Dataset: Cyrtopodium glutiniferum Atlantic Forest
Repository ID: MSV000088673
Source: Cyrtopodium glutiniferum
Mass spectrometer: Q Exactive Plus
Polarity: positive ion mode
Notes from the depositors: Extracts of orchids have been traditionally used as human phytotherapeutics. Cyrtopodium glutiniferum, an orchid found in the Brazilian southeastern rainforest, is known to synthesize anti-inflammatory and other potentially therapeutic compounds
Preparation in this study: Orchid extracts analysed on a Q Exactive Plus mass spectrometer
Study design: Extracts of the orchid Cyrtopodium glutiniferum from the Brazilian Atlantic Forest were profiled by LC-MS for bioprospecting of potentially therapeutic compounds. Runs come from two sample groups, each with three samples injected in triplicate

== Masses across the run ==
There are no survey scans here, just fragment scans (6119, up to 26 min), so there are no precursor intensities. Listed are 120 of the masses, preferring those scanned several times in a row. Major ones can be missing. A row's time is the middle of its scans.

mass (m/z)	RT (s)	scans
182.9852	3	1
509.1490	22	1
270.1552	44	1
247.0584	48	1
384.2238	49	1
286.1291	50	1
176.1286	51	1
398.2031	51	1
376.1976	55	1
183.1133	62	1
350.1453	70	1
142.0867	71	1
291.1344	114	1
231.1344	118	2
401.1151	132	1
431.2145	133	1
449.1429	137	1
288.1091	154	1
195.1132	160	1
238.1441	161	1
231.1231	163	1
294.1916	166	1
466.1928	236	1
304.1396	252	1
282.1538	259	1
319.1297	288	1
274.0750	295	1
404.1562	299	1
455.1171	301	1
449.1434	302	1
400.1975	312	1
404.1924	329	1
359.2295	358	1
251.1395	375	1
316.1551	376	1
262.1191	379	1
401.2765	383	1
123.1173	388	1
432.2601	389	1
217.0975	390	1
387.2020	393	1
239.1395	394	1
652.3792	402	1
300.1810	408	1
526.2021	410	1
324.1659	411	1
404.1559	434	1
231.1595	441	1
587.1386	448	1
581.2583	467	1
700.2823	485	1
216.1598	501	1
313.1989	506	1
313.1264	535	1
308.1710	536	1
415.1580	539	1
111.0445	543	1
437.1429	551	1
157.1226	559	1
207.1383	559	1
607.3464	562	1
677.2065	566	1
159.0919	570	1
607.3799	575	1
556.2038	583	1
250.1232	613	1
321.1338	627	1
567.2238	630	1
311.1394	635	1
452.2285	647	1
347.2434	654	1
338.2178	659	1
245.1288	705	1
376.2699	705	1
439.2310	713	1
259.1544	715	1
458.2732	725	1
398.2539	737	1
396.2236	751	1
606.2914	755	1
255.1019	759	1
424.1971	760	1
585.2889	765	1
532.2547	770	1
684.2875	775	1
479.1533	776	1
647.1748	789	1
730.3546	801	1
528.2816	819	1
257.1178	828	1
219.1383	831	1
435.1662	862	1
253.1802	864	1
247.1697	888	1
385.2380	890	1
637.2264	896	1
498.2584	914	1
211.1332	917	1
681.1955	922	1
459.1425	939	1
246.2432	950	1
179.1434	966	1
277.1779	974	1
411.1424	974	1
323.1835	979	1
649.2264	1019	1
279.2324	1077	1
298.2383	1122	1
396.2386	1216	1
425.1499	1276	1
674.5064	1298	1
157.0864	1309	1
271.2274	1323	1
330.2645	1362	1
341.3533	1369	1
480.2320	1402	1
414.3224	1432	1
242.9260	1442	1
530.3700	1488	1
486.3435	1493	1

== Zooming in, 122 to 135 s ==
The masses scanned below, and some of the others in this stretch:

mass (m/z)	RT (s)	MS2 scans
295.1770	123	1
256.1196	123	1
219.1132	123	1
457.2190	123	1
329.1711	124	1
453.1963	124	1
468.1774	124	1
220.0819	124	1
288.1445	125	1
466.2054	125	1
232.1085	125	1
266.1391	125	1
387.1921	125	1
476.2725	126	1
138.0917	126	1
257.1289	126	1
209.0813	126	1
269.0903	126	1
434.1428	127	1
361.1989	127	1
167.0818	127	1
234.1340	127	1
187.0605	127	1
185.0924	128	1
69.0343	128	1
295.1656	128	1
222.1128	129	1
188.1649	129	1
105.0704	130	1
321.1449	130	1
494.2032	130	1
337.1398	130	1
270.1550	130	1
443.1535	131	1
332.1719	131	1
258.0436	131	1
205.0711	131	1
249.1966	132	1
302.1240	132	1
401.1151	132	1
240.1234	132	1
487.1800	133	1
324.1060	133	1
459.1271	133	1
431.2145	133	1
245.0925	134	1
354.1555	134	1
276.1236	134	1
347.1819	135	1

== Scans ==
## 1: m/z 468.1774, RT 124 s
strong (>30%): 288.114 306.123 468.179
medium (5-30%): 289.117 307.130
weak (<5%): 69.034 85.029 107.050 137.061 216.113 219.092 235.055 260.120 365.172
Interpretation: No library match. Formula candidates: C24H26N3O7+, score 0.86. Top candidate: [M+H]+ of C24H25N3O7. Assuming C24H26N3O7+: fragment formulas: 307.130 C15H19N2O5+, 288.114 C18H14N3O+, 260.120 C17H14N3+. Losses from the precursor: C6H12O6 to 288.114.

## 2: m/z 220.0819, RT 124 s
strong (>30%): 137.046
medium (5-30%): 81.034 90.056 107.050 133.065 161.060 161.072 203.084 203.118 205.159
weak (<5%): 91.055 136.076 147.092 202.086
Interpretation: Ion formula probably C8H14NO6+. This ion alone may not settle the call.

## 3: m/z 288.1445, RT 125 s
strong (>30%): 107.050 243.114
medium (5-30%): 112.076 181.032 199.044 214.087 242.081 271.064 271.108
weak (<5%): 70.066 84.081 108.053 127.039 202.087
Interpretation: Ion formula probably C13H22NO6+. This spectrum alone may not be enough to confirm it. Much of the strong signal is not assigned to this ion.

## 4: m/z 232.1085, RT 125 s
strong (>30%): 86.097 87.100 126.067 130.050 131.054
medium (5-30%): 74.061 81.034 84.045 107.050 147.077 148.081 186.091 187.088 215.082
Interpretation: Assigned ions: 215.082 C12H11N2O2+, 126.067 C5H8N3O+. C12H14N3O2+; most likely C12H13N3O2 as [M+H]+. No structure assigned. (p = 0.81)

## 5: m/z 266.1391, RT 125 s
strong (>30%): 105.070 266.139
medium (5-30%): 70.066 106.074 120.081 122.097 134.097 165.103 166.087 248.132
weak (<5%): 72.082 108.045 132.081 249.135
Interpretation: Ion formula C14H20NO4+; adduct and structure open. (p = 1.00)

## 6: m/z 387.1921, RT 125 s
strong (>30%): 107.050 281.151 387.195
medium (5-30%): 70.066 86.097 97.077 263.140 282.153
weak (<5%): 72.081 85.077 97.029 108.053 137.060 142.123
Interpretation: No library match. No formula scored well. By mass alone: 107.050 C7H7O+, 97.077 C5H9N2+, 86.097 C5H12N+, 72.081 C4H10N+, 70.066 C4H8N+.

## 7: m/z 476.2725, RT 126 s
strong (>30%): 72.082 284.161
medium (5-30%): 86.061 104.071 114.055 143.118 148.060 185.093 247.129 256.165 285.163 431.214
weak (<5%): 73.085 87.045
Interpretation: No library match. No formula scored well. By mass alone: 143.118 C7H15N2O+, 114.055 C5H8NO2+, 104.071 C4H10NO2+, 86.061 C4H8NO+, 72.082 C4H10N+.

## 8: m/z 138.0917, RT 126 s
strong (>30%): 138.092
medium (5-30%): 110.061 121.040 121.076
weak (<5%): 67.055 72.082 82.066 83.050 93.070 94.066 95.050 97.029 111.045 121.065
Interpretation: Fragment formulas: 121.065 C8H9O+, 110.061 C6H8NO+, 83.050 C5H7O+, 82.066 C5H8N+, 72.082 C4H10N+, 67.055 C5H7+. Ion formula C8H12NO+; adduct and structure open. (p = 1.00)

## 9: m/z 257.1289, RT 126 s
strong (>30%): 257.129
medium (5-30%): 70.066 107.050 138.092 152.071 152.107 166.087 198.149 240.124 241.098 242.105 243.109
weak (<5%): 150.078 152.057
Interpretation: Assigned ions: 241.098 C14H13N2O2+, 166.087 C9H12NO2+, 107.050 C7H7O+, 70.066 C4H8N+. Ion formula C15H17N2O2+; adduct and structure open. (p = 0.98)

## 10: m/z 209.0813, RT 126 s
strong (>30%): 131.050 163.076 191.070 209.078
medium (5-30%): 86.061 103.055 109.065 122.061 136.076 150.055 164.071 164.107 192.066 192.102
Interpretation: Ion formula C11H13O4+; adduct and structure open. This ion alone may not settle the call.

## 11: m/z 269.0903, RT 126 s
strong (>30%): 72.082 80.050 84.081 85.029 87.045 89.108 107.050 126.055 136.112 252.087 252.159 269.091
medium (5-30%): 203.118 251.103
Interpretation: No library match. No formula scored well. By mass alone: 107.050 C7H7O+, 89.108 C4H13N2+, 87.045 C4H7O2+, 85.029 C4H5O2+, 72.082 C4H10N+.

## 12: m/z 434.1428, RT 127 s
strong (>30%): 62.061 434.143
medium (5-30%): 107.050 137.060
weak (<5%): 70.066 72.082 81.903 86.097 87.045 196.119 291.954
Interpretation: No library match. No formula scored well. By mass alone: 107.050 C7H7O+, 72.082 C4H10N+.

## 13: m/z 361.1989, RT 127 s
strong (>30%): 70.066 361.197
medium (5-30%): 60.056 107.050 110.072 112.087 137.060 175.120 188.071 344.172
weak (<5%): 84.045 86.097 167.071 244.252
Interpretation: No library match. Formula candidates: C17H25N6O3+, score 0.69. Top candidate: [M+H]+ of C17H24N6O3. Assuming C17H25N6O3+: fragments: 175.120 C6H15N4O2+, 137.060 C8H9O2+, 70.066 C4H8N+.

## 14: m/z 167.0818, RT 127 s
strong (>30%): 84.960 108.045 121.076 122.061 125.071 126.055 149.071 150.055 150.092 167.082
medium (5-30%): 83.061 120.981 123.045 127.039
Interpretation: Assigned ions: 149.071 C8H9N2O+, 126.055 C6H8NO2+, 125.071 C6H9N2O+, 108.045 C6H6NO+. Ion formula C8H11N2O2+; adduct and structure open. (p = 0.99)

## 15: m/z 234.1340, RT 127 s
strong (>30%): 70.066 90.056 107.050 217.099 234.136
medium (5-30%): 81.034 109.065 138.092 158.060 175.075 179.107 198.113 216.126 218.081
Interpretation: Fragment formulas: 198.113 C10H16NO3+, 107.050 C7H7O+, 90.056 C3H8NO2+, 70.066 C4H8N+. Ion formula C10H20NO5+; adduct and structure open. (p = 0.91).
Ranked candidates for C10H19NO5 [M+H]+: CC(O)C(C)(C)C(O)C(=O)NCCC(=O)O (14%); other (86%)

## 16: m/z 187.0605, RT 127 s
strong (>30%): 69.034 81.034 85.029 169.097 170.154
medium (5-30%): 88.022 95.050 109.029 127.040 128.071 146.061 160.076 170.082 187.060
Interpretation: Peaks explained: 127.040 C6H7O3+, 85.029 C4H5O2+, 81.034 C5H5O+, 69.034 C4H5O+. Ion formula C8H11O5+; adduct and structure open. (p = 0.94).
Ranked candidates for C8H12O6 [M+H-H2O]+: CC(=O)OC1C(O)C2COC(O2)C1O (13%); CC(=O)OC1C2OCC(O2)C(O)C1O (12%); other (75%)

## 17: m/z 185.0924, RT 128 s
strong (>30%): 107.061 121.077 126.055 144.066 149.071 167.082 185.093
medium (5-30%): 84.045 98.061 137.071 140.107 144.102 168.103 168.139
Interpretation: Assigned ions: 167.082 C8H11N2O2+, 149.071 C8H9N2O+, 126.055 C6H8NO2+. Ion formula C8H13N2O3+; adduct and structure open. (p = 0.99)

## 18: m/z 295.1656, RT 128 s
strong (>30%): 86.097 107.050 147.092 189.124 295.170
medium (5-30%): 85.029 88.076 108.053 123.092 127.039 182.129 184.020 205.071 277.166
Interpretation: Assigned product ions: 189.124 C8H17N2O3+, 107.050 C7H7O+, 86.097 C5H12N+. C15H23N2O4+; most likely C15H22N2O4 as [M+H]+. No structure assigned. (p = 0.75) Likely class: Carboxylic acids and derivatives.

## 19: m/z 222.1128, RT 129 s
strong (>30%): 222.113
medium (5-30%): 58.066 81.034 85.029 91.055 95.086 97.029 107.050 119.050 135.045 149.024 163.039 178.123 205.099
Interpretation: Assigned ions: 119.050 C8H7O+, 58.066 C3H8N+. Ion formula C12H16NO3+; adduct and structure open. (p = 0.95)

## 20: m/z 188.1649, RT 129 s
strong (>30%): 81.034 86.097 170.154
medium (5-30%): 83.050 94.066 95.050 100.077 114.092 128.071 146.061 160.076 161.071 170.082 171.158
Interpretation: Assigned product ions: 170.154 C10H20NO+, 114.092 C6H12NO+, 95.050 C6H7O+, 94.066 C6H8N+, 86.097 C5H12N+, 81.034 C5H5O+. C10H22NO2+; most likely C10H21NO2 as [M+H]+. No structure assigned. (p = 0.80)

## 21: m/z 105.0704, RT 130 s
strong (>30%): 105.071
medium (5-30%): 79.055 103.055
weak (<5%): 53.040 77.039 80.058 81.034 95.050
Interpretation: Fragments: 79.055 C6H7+, 53.040 C4H5+. Ion formula C8H9+; adduct and structure open. (p = 1.00)

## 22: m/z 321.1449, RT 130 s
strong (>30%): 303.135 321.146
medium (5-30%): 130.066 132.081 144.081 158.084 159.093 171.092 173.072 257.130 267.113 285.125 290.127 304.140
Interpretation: Ion formula probably C16H21N2O5+. This scan alone may not settle the call. (p = 0.78)

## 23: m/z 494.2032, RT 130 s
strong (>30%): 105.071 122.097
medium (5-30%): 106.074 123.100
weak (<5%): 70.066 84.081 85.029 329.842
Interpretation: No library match. No formula scored well. By mass alone: 122.097 C8H12N+, 105.071 C8H9+.

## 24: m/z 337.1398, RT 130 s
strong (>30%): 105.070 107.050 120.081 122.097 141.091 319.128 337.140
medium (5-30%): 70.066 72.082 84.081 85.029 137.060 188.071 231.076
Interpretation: Peaks explained: 141.091 C8H13O2+, 122.097 C8H12N+, 120.081 C8H10N+, 107.050 C7H7O+, 105.070 C8H9+, 70.066 C4H8N+. C16H21N2O6+; most likely C16H20N2O6 as [M+H]+. No structure assigned. (p = 0.79)

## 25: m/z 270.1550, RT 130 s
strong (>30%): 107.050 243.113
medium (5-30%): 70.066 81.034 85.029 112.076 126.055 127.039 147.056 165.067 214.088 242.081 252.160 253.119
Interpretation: Fragments: 107.050 C7H7O+, 85.029 C4H5O2+. C10H24NO7+; most likely C10H20O7 as [M+NH4]+. No structure assigned. Much of the strong signal is not assigned to this ion.

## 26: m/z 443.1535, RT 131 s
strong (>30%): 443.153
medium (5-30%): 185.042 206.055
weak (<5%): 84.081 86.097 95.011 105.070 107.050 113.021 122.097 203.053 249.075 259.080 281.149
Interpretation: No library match. No formula scored well. By mass alone: 122.097 C8H12N+, 107.050 C7H7O+, 105.070 C8H9+, 86.097 C5H12N+, 84.081 C5H10N+. Often a marker: 86.097 (leucine or isoleucine immonium), 84.081 (lysine or pipecolate immonium); isomers are possible.

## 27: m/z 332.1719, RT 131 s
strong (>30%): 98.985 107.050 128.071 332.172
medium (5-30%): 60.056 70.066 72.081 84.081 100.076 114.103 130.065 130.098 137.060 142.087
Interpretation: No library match. No formula scored well. By mass alone: 128.071 C6H10NO2+, 114.103 C5H12N3+, 107.050 C7H7O+, 84.081 C5H10N+, 70.066 C4H8N+. Often a marker: 84.081 (lysine or pipecolate immonium), 70.066 (proline immonium); isomers are possible.

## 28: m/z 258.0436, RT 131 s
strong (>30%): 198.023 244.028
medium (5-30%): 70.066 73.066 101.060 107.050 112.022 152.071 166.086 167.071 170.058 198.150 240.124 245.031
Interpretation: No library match. Formula candidates: C10H12NO5S+, score 0.75. Top candidate: [M+H]+ of C10H11NO5S. Assuming C10H12NO5S+: fragment formulas: 244.028 C9H10NO5S+, 198.023 C8H8NO3S+, 167.071 C9H11O3+, 152.071 C8H10NO2+, 107.050 C7H7O+, 101.060 C5H9O2+. Losses from the precursor: C2H4O2 to 198.023.

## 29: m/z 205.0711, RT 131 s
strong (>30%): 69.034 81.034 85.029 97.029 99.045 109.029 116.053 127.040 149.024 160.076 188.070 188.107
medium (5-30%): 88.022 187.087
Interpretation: Assigned ions: 97.029 C5H5O2+, 85.029 C4H5O2+, 81.034 C5H5O+. Ion formula C8H13O6+; adduct and structure open.

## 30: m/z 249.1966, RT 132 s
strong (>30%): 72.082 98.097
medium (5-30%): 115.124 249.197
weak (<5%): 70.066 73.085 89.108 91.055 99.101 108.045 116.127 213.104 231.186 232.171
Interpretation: Fragment formulas: 232.171 C15H22NO+, 115.124 C6H15N2+, 98.097 C6H12N+, 72.082 C4H10N+. C15H25N2O+; most likely C15H24N2O as [M+H]+. No structure assigned. (p = 0.72)

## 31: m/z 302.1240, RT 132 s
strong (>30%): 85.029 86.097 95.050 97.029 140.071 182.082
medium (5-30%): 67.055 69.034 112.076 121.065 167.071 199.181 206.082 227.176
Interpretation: C13H20NO7+; most likely C13H19NO7 as [M+H]+. No structure assigned. (p = 0.83).
Ranked candidates for C13H19NO7 [M+H]+: CCC1=C(C)C(=O)N(C2OC(CO)C(O)C(O)C2O)C1=O (21%); other (79%)

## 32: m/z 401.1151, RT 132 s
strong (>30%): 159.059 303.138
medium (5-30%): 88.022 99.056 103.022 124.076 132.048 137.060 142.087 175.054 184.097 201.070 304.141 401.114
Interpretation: Fragments: 303.138 C13H23N2O4S+, 159.059 C6H11N2OS+, 142.087 C7H12NO2+, 132.048 C5H10NOS+, 99.056 C4H7N2O+, 88.022 C3H6NS+. Tentatively S-acetylphosphopantotheine, CC(=O)SCCNC(=O)CCNC(=O)C(O)C(C)(C)COP(=O)(O)O or a related isomer (C13H25N2O8PS, [M+H]+). (p = 0.53). Likely class: Carboxylic acids and derivatives.
Ranked candidates for C13H25N2O8PS [M+H]+: S-acetylphosphopantotheine, CC(=O)SCCNC(=O)CCNC(=O)C(O)C(C)(C)COP(=O)(O)O (40%); other (60%)

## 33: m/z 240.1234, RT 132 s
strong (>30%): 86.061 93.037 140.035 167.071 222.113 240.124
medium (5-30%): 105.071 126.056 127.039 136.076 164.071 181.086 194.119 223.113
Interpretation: Fragments: 222.113 C12H16NO3+, 194.119 C11H16NO2+, 167.071 C9H11O3+, 140.035 C6H6NO3+, 126.056 C6H8NO2+, 86.061 C4H8NO+. C12H18NO4+; most likely C12H17NO4 as [M+H]+. No structure assigned. (p = 0.84)

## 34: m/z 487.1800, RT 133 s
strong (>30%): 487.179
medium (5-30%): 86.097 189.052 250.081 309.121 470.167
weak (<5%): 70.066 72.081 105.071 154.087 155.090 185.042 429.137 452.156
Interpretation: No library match. No formula scored well. By mass alone: 105.071 C8H9+, 86.097 C5H12N+, 72.081 C4H10N+, 70.066 C4H8N+. Often a marker: 86.097 (leucine or isoleucine immonium), 70.066 (proline immonium); isomers are possible.

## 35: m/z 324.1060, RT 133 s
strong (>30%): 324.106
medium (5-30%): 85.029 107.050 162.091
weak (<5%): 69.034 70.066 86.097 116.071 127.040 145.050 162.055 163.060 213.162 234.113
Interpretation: Comes out with scan 31, and the two masses fit one molecule, C13H19NO7, as [M+H]+ there and [M+Na]+ here. So this ion is probably C13H19NNaO7+.

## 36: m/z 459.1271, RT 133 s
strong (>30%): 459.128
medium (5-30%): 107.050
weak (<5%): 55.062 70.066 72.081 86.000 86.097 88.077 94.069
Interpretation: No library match. No formula scored well. By mass alone: 107.050 C7H7O+, 88.077 C4H10NO+, 86.097 C5H12N+, 72.081 C4H10N+, 70.066 C4H8N+. Often a marker: 86.097 (leucine or isoleucine immonium), 70.066 (proline immonium); isomers are possible.

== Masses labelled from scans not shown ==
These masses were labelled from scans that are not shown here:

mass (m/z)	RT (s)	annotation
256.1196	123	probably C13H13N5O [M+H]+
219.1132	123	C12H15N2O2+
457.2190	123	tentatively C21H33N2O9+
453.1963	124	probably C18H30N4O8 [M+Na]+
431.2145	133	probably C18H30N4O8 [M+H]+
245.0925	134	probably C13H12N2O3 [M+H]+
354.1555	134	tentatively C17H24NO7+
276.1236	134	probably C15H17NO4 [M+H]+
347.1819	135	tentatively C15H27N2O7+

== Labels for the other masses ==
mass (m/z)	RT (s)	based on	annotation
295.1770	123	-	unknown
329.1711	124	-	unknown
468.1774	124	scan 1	unknown
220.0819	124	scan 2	tentatively C8H14NO6+
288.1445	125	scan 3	tentatively C13H22NO6+ (the spectrum may be mixed)
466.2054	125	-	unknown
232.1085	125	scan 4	probably C12H13N3O2 [M+H]+
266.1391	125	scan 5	C14H20NO4+
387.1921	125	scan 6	unknown
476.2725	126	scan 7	unknown
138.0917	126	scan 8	C8H12NO+
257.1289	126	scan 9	C15H17N2O2+
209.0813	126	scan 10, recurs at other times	probably C11H13O4+ (perhaps background, or a peak's tail)
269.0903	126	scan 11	unknown
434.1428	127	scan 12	unknown
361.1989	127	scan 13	unknown
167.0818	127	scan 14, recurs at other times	C8H11N2O2+ (perhaps background, or a peak's tail)
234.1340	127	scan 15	C10H20NO5+
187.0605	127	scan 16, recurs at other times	C8H11O5+ (perhaps background, or a peak's tail)
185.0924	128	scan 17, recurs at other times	C8H13N2O3+ (perhaps background, or a peak's tail)
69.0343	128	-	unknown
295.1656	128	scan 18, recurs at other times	probably C15H22N2O4 [M+H]+ (perhaps background, or a peak's tail)
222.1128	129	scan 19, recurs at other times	C12H16NO3+ (perhaps background, or a peak's tail)
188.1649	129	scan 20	probably C10H21NO2 [M+H]+
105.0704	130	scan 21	C8H9+
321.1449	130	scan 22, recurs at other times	tentatively C16H21N2O5+ (perhaps background, or a peak's tail)
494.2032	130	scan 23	unknown
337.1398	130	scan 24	probably C16H20N2O6 [M+H]+
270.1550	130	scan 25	probably C10H20O7 [M+NH4]+ (the spectrum may be mixed)
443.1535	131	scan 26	unknown
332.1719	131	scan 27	unknown
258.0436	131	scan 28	unknown
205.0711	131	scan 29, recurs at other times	probably C8H13O6+ (perhaps background, or a peak's tail)
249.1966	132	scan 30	probably C15H24N2O [M+H]+
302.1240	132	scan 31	probably C13H19NO7 [M+H]+
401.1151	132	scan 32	tentatively S-acetylphosphopantotheine or an isomer, C13H25N2O8PS [M+H]+
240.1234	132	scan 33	probably C12H17NO4 [M+H]+
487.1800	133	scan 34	unknown
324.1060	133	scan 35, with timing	probably [M+Na]+ of the molecule that gives 302.1240 (C13H19NO7)
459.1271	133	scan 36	unknown

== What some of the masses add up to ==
- At 132 s, 2 masses probably come from one molecule, C13H19NO7: 302.1240 [M+H]+ and 324.1060 [M+Na]+.